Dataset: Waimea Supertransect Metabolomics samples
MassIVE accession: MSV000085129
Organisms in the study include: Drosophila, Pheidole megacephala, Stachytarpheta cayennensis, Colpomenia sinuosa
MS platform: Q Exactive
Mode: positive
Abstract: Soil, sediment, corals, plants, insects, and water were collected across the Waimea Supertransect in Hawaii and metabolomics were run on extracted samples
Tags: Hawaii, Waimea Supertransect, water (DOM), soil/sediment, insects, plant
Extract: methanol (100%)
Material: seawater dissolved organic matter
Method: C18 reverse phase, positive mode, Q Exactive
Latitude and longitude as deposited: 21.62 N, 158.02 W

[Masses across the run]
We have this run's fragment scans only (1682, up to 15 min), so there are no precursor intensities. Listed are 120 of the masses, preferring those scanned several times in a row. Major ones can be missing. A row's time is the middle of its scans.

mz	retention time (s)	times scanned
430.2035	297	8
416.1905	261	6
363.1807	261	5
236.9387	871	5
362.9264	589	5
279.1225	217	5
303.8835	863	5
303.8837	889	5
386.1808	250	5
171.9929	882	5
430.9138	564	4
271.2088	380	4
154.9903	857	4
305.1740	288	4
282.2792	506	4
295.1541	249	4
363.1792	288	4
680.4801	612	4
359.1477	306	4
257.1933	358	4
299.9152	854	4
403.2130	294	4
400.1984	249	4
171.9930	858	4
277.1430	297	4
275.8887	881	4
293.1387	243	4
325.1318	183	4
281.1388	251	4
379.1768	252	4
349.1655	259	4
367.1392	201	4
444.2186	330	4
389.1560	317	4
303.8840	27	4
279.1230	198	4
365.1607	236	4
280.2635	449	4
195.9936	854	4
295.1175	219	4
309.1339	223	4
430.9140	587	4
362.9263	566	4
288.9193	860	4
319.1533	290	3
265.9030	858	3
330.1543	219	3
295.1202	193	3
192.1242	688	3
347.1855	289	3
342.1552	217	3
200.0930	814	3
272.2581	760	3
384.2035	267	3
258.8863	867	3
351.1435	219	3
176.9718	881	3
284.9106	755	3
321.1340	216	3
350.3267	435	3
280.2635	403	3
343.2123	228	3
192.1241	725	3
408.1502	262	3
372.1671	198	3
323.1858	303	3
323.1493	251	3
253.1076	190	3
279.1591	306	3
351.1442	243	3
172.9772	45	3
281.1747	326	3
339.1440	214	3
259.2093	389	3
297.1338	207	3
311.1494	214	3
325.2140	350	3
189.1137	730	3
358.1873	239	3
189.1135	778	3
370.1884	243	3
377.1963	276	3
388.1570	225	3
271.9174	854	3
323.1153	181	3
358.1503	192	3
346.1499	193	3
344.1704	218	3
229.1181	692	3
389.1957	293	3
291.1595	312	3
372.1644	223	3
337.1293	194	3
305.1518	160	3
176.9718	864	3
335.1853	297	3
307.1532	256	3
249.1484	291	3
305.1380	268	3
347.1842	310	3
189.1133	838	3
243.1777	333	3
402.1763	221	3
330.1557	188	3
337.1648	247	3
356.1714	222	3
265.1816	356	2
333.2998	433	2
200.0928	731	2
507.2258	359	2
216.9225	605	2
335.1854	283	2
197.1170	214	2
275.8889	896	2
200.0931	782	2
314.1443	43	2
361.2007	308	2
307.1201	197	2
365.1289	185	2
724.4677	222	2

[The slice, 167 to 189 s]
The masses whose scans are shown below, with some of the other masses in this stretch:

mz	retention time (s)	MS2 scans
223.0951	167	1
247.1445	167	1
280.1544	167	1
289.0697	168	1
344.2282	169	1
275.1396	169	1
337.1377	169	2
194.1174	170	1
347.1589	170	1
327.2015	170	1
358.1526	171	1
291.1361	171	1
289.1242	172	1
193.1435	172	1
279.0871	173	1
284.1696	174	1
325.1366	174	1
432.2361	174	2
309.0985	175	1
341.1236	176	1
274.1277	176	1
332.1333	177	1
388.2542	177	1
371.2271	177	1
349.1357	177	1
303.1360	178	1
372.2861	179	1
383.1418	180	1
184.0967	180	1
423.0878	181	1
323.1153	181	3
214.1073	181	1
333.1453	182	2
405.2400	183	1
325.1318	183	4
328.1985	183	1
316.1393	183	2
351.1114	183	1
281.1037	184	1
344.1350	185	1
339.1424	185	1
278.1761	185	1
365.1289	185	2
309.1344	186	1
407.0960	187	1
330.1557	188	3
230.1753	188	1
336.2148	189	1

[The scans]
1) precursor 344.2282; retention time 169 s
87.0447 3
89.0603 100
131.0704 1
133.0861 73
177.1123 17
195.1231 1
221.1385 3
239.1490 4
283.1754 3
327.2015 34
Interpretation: C14H30O8, seen as [M+NH4]+; assigned to heptaethylene glycol, OCCOCCOCCOCCOCCOCCOCCO. Class: Organooxygen compounds.
Peak assignments:
  89.0603 C4H9O2+
  133.0861 C6H13O3+
  177.1123 C8H17O4+
  327.2015 C14H31O8+ (loss of NH3)
Ranked candidates for C14H30O8 [M+NH4]+:
  heptaethylene glycol, OCCOCCOCCOCCOCCOCCOCCO, p=0.96
  none of these, p=0.04

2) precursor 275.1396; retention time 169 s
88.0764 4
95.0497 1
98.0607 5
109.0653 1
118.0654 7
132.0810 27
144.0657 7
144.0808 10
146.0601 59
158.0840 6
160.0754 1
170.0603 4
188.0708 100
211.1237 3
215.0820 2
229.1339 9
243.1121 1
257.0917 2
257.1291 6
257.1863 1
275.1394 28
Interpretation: Tentatively 3-(1H-indol-3-yl)-2-(2-methylpropanamido)propanoic acid, CC(C)C(=O)NC(Cc1c[nH]c2ccccc12)C(=O)O or a related isomer (C15H18N2O3, [M+H]+). Class: Indoles and derivatives.
Peak assignments:
  98.0607 C5H8NO+
  118.0654 C8H8N+
  132.0810 C9H10N+
  144.0657 C6H10NO3+
  144.0808 C10H10N+
  146.0601 C9H8NO+
  188.0708 C11H10NO2+ (loss of C4H9NO)
  229.1339 C14H17N2O+ (loss of CH2O2)
  257.1291 C15H17N2O2+ (loss of H2O)
  275.1394 C15H19N2O3+ (precursor)

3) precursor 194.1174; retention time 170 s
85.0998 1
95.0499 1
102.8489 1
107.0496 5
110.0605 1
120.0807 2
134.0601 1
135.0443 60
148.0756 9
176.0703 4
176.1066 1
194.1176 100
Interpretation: Tentatively (4-carboxyphenyl)methyl-trimethylazanium, C[N+](C)(C)Cc1ccc(C(=O)O)cc1 or a related isomer (C11H16NO2, [M]+).
Peak assignments:
  107.0496 C7H7O+ (loss of C4H9NO)
  135.0443 C8H7O2+ (loss of C3H9N)
  148.0756 C9H10NO+ (loss of C2H6O)
  194.1176 C11H16NO2+ (precursor)
Ranked candidates for C11H16NO2 [M]+:
  (4-carboxyphenyl)methyl-trimethylazanium, C[N+](C)(C)Cc1ccc(C(=O)O)cc1, p=0.33
  (3-carboxyphenyl)methyl-trimethylazanium, C[N+](C)(C)Cc1cccc(C(=O)O)c1, p=0.06
  none of these, p=0.61

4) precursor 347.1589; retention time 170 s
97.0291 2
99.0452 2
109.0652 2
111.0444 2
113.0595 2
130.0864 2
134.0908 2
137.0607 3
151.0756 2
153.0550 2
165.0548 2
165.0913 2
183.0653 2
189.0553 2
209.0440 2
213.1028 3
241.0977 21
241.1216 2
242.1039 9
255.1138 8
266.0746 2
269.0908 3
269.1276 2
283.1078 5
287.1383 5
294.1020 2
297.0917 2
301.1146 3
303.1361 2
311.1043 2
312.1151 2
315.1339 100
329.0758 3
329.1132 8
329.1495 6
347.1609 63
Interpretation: Tentatively COc1cc(-c2nc3c(n2O)C(=O)CC(C)(C)C3)cc(OC)c1OC or a related isomer (C18H22N2O5, [M+H]+).
Peak assignments:
  241.0977 C14H13N2O2+
  255.1138 C15H15N2O2+ (loss of C3H8O3)
  283.1078 C16H15N2O3+
  287.1383 C16H19N2O3+ (loss of C2H4O2)
  315.1339 C17H19N2O4+ (loss of CH4O)
  329.1495 C18H21N2O4+ (loss of H2O)
  347.1609 C18H23N2O5+ (precursor)

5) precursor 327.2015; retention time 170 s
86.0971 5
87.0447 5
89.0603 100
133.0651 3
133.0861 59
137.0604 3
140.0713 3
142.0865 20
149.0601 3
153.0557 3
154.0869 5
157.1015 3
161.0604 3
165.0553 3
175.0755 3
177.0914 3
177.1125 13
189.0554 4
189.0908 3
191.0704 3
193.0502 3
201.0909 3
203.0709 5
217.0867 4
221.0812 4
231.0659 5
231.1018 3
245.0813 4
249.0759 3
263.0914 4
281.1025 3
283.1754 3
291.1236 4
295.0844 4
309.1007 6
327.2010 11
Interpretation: Elutes with scan 1, and together they fit one molecule, C14H30O8, as [M+NH4]+ there and [M+H]+ here. Tentatively heptaethylene glycol, OCCOCCOCCOCCOCCOCCOCCO or a related isomer (C14H30O8, [M+H]+).
Peak assignments:
  87.0447 C4H7O2+
  89.0603 C4H9O2+
  133.0861 C6H13O3+
  177.1125 C8H17O4+
  327.2010 C14H31O8+ (precursor)
Ranked candidates for C14H30O8 [M+H]+:
  heptaethylene glycol, OCCOCCOCCOCCOCCOCCOCCO, p=0.13
  none of these, p=0.87

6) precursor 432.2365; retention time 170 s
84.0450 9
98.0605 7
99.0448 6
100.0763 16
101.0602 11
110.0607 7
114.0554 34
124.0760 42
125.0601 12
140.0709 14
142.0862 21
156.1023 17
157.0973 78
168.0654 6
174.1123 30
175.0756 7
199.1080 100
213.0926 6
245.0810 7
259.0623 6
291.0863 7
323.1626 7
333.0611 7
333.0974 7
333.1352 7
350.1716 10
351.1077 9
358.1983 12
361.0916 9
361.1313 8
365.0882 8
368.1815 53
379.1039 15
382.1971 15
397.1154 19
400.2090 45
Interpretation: Fragments with one fitting formula: 114.0554 C5H8NO2+, 99.0448 C5H7O2+, 84.0450 C4H6NO+.

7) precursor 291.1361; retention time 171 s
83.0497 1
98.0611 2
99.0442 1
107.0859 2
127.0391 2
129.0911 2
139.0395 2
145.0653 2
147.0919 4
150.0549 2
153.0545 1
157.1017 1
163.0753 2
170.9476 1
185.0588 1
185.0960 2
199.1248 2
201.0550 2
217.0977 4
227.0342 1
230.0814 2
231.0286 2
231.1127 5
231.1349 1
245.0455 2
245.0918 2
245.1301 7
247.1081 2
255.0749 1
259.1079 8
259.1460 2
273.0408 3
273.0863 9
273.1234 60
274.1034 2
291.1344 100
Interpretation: Tentative composition C15H19N2O4+. A better scan would help confirm this.
Peak assignments:
  147.0919 C9H11N2+
  217.0977 C12H13N2O2+ (loss of C3H6O2)
  231.1127 C13H15N2O2+ (loss of C2H4O2)
  245.1301 C14H17N2O2+ (loss of CH2O2)
  259.1079 C14H15N2O3+ (loss of CH4O)
  273.1234 C15H17N2O3+ (loss of H2O)
  291.1344 C15H19N2O4+ (precursor)

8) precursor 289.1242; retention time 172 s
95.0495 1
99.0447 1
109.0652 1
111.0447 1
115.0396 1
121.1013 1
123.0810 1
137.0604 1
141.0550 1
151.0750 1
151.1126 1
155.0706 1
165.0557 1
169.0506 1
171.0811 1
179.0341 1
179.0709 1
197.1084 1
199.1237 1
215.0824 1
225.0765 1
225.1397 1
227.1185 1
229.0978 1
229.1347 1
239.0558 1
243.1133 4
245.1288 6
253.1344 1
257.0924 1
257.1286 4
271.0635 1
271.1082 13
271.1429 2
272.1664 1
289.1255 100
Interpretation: Tentative composition C11H22NaO7+. This ion alone may not settle the call.

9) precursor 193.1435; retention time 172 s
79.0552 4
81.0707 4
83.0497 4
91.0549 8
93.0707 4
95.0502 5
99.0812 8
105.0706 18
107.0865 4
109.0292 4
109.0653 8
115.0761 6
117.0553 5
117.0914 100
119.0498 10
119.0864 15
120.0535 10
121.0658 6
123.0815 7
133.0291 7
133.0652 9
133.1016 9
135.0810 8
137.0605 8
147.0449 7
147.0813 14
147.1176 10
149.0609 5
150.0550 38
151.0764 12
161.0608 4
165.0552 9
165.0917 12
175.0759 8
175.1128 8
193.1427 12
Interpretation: Ion C9H21O4+, likely [M+H]+ of C9H20O4; structure open.
Peak assignments:
  79.0552 C6H7+
  81.0707 C6H9+
  83.0497 C5H7O+
  91.0549 C7H7+
  93.0707 C7H9+
  95.0502 C6H7O+
  99.0812 C6H11O+
  105.0706 C8H9+
  109.0653 C7H9O+
  115.0761 C6H11O2+
  117.0914 C6H13O2+ (loss of C3H8O2)
  123.0815 C8H11O+
  193.1427 C9H21O4+ (precursor)

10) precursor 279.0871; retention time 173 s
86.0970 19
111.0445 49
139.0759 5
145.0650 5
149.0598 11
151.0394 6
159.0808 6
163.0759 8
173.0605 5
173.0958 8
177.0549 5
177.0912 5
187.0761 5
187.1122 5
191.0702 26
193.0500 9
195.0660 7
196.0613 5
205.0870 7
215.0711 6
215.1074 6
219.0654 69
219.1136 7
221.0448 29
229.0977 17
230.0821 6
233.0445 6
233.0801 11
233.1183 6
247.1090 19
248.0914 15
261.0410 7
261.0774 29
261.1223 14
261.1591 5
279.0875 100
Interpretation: Likely calcium adduct ion: CaC11H20O4Na+.

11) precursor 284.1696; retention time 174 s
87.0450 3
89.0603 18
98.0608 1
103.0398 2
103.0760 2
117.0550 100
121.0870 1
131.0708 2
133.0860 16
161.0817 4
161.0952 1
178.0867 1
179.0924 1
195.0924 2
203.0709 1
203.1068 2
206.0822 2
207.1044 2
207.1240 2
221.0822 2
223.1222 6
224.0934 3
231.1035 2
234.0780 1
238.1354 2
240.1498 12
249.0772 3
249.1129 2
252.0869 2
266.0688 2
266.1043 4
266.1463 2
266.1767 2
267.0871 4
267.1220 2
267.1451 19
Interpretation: [M+NH4]+ of C11H22O7; best candidate, uncertain: COC(=O)COCCOCCOCCOCCO.
Peak assignments:
  89.0603 C4H9O2+
  117.0550 C5H9O3+
  133.0860 C6H13O3+
  267.1451 C11H23O7+ (loss of NH3)
Ranked candidates for C11H22O7 [M+NH4]+:
  COC(=O)COCCOCCOCCOCCO, p=0.67
  none of these, p=0.33

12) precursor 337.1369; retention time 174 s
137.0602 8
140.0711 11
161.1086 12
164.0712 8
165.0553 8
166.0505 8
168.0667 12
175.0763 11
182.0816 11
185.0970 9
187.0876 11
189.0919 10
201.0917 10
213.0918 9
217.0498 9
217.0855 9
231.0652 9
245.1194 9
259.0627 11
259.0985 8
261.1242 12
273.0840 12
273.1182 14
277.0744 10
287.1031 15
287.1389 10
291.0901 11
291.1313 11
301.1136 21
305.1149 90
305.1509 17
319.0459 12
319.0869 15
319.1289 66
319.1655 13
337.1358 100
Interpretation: Losses from the precursor: CH2O2 to 291.1313. Fragments with one fitting formula: 168.0667 C8H10NO3+.

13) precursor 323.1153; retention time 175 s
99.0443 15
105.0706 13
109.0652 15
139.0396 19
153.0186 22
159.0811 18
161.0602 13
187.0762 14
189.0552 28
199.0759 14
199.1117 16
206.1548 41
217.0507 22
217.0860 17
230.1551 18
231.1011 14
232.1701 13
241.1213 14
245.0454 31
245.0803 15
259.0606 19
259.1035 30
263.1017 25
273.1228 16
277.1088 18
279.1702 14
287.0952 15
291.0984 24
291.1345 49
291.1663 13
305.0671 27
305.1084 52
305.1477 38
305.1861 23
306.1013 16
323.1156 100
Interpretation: Losses from the precursor: 2 H2O to 287.0952. Fragments with one fitting formula: 105.0706 C8H9+.

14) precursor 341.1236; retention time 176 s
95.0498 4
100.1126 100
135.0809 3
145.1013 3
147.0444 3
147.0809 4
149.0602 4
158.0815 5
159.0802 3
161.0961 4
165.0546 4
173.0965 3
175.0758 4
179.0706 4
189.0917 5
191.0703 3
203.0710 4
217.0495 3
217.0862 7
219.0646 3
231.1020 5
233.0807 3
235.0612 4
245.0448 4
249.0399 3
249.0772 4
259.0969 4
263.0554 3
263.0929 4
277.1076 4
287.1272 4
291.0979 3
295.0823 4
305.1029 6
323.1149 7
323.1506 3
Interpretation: Tentative composition C16H21O8+. A better scan would help confirm this. Much of the strong signal is not assigned to this ion.

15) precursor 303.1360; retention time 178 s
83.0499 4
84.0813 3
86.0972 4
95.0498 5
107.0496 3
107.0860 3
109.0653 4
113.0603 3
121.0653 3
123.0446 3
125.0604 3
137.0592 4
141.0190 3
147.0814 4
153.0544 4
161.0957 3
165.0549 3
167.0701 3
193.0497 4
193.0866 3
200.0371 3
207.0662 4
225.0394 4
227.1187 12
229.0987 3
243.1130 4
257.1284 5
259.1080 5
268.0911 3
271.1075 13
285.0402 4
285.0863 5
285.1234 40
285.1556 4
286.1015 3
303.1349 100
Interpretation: Candidate ion formulas, none certain: C16H19N2O4+, score 0.49. Fragments with one fitting formula: 107.0860 C8H11+, 95.0498 C6H7O+, 86.0972 C5H12N+, 84.0813 C5H10N+, 83.0499 C5H7O+.

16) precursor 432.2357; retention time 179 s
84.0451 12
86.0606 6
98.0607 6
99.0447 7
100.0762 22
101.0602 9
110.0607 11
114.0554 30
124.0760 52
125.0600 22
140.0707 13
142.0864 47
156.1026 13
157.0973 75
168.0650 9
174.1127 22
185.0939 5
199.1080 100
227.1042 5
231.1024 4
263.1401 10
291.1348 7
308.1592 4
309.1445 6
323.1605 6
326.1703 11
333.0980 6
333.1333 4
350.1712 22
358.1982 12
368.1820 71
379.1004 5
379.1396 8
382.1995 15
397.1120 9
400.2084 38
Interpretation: Losses from the precursor: CH4O to 400.2084. Fragments with one fitting formula: 114.0554 C5H8NO2+, 99.0447 C5H7O2+, 86.0606 C4H8NO+, 84.0451 C4H6NO+.

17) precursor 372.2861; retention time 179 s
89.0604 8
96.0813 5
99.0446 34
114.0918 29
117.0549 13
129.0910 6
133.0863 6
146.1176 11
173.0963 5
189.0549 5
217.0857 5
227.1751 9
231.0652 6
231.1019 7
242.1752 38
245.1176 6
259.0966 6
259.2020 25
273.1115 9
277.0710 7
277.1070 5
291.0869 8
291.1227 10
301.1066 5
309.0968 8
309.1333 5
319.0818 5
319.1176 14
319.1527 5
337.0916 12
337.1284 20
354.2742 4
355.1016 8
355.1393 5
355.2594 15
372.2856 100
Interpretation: Ion C19H38N3O4+, likely [M+H]+ of C19H37N3O4; structure open.
Peak assignments:
  96.0813 C6H10N+
  99.0446 C5H7O2+
  114.0918 C6H12NO+
  117.0549 C5H9O3+
  129.0910 C7H13O2+
  146.1176 C7H16NO2+
  173.0963 C12H13O+
  189.0549 C11H9O3+
  227.1751 C12H23N2O2+
  242.1752 C13H24NO3+
  259.2020 C13H27N2O3+
  354.2742 C19H36N3O3+ (loss of H2O)
  355.2594 C19H35N2O4+ (loss of NH3)
  372.2856 C19H38N3O4+ (precursor)
Ranked candidates for C19H37N3O4 [M+H]+:
  COC(=O)CCCCCNC(=O)CCCCCNC(=O)CCCCCN (in silico), p=0.16
  none of these, p=0.84

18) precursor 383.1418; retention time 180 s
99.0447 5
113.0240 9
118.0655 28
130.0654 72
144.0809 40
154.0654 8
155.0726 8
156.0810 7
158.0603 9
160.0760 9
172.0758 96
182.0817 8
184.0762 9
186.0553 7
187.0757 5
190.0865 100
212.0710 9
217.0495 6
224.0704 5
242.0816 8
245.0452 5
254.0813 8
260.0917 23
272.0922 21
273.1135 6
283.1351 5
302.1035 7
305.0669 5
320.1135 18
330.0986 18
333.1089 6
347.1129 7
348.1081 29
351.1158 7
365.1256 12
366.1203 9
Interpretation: Fragments with one fitting formula: 156.0810 C11H10N+, 144.0809 C10H10N+, 130.0654 C9H8N+, 118.0655 C8H8N+, 113.0240 C5H5O3+. Commonly read as 130.0654 (indole methylene), though other structures fit.

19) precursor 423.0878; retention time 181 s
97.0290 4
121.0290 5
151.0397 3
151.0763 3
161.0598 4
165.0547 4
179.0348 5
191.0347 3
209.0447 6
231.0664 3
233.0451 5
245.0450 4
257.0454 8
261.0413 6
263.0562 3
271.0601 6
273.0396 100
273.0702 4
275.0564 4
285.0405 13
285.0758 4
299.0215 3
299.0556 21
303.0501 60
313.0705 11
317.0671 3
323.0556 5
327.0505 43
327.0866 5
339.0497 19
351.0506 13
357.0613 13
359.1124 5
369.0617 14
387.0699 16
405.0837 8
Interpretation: Candidate ion formulas, none certain: C17H20NaO11+, score 0.17.

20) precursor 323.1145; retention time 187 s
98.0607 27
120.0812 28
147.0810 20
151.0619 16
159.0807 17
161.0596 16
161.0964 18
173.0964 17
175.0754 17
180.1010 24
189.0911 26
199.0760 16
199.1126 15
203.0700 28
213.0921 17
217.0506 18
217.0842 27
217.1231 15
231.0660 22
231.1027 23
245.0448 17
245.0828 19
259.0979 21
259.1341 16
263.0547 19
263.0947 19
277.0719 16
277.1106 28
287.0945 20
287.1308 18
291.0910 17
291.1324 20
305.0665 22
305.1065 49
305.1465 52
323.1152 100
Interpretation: Losses from the precursor: 2 H2O to 287.0945, CH2O2 to 277.1106, C2H4O2 to 263.0947, CH2O2 + H2O to 259.0979. Fragments with one fitting formula: 120.0812 C8H10N+, 98.0607 C5H8NO+. Commonly read as 120.0812 (phenylalanine immonium), though other structures fit.

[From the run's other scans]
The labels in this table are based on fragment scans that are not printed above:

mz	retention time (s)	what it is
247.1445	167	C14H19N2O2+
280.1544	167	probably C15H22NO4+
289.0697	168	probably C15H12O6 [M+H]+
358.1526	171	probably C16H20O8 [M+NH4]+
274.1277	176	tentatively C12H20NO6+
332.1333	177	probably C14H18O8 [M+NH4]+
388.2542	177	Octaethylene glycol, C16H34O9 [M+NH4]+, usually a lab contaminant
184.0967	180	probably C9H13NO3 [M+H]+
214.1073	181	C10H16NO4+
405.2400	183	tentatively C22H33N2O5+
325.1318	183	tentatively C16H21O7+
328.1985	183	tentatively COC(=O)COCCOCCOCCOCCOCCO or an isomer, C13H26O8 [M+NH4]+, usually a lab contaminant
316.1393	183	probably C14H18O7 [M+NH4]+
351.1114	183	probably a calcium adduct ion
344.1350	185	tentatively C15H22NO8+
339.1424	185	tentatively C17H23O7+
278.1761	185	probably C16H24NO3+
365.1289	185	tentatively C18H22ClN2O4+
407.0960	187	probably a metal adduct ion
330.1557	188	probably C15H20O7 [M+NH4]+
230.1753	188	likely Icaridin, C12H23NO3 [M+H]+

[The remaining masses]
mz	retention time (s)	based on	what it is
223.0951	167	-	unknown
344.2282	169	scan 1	heptaethylene glycol, C14H30O8 [M+NH4]+, usually a lab contaminant
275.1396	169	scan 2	tentatively 3-(1H-indol-3-yl)-2-(2-methylpropanamido)propanoic acid or an isomer, C15H18N2O3 [M+H]+
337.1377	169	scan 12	unknown
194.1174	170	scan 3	tentatively (4-carboxyphenyl)methyl-trimethylazanium or an isomer, C11H16NO2 [M]+, usually a lab contaminant
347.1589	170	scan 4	tentatively COc1cc(-c2nc3c(n2O)C(=O)CC(C)(C)C3)cc(OC)c1OC or an isomer, C18H22N2O5 [M+H]+
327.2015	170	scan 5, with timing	probably [M+H]+ of the molecule that gives 344.2282 (heptaethylene glycol), usually a lab contaminant
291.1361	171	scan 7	tentatively C15H19N2O4+
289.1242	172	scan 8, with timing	probably [M+Na]+ of the molecule that gives 284.1696 (tentatively COC(=O)COCCOCCOCCOCCO), usually a lab contaminant
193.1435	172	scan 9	probably C9H20O4 [M+H]+
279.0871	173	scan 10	probably a calcium adduct ion
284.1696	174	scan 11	tentatively COC(=O)COCCOCCOCCOCCO, C11H22O7 [M+NH4]+, usually a lab contaminant
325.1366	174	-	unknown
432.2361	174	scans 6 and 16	unknown
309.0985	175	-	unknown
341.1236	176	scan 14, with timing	probably [M+H]+ of the molecule that gives 358.1526 (C16H20O8)
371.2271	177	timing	probably [M+H]+ of the molecule that gives 388.2542 (Octaethylene glycol), usually a lab contaminant
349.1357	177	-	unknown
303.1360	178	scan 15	unknown
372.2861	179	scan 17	probably C19H37N3O4 [M+H]+
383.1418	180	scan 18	unknown
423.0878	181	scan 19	unknown
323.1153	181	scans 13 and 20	unknown
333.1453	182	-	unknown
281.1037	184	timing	probably [M+H-H2O]+ of the molecule that gives 316.1393 (C14H18O7)
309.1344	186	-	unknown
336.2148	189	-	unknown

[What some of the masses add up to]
- At 169 s, 2 masses probably come from one molecule, heptaethylene glycol (C14H30O8), usually a lab contaminant: 344.2282 [M+NH4]+ and 327.2015 [M+H]+.
- At 171 s, 2 masses probably come from one molecule, C16H20O8: 358.1526 [M+NH4]+ and 341.1236 [M+H]+.
- At 174 s, 2 masses probably come from one molecule, tentatively COC(=O)COCCOCCOCCOCCO (C11H22O7), usually a lab contaminant: 284.1696 [M+NH4]+ and 289.1242 [M+Na]+.
- At 177 s, 2 masses probably come from one molecule, Octaethylene glycol (C16H34O9), usually a lab contaminant: 388.2542 [M+NH4]+ and 371.2271 [M+H]+.
- At 183 s, 2 masses probably come from one molecule, C14H18O7: 316.1393 [M+NH4]+ and 281.1037 [M+H-H2O]+.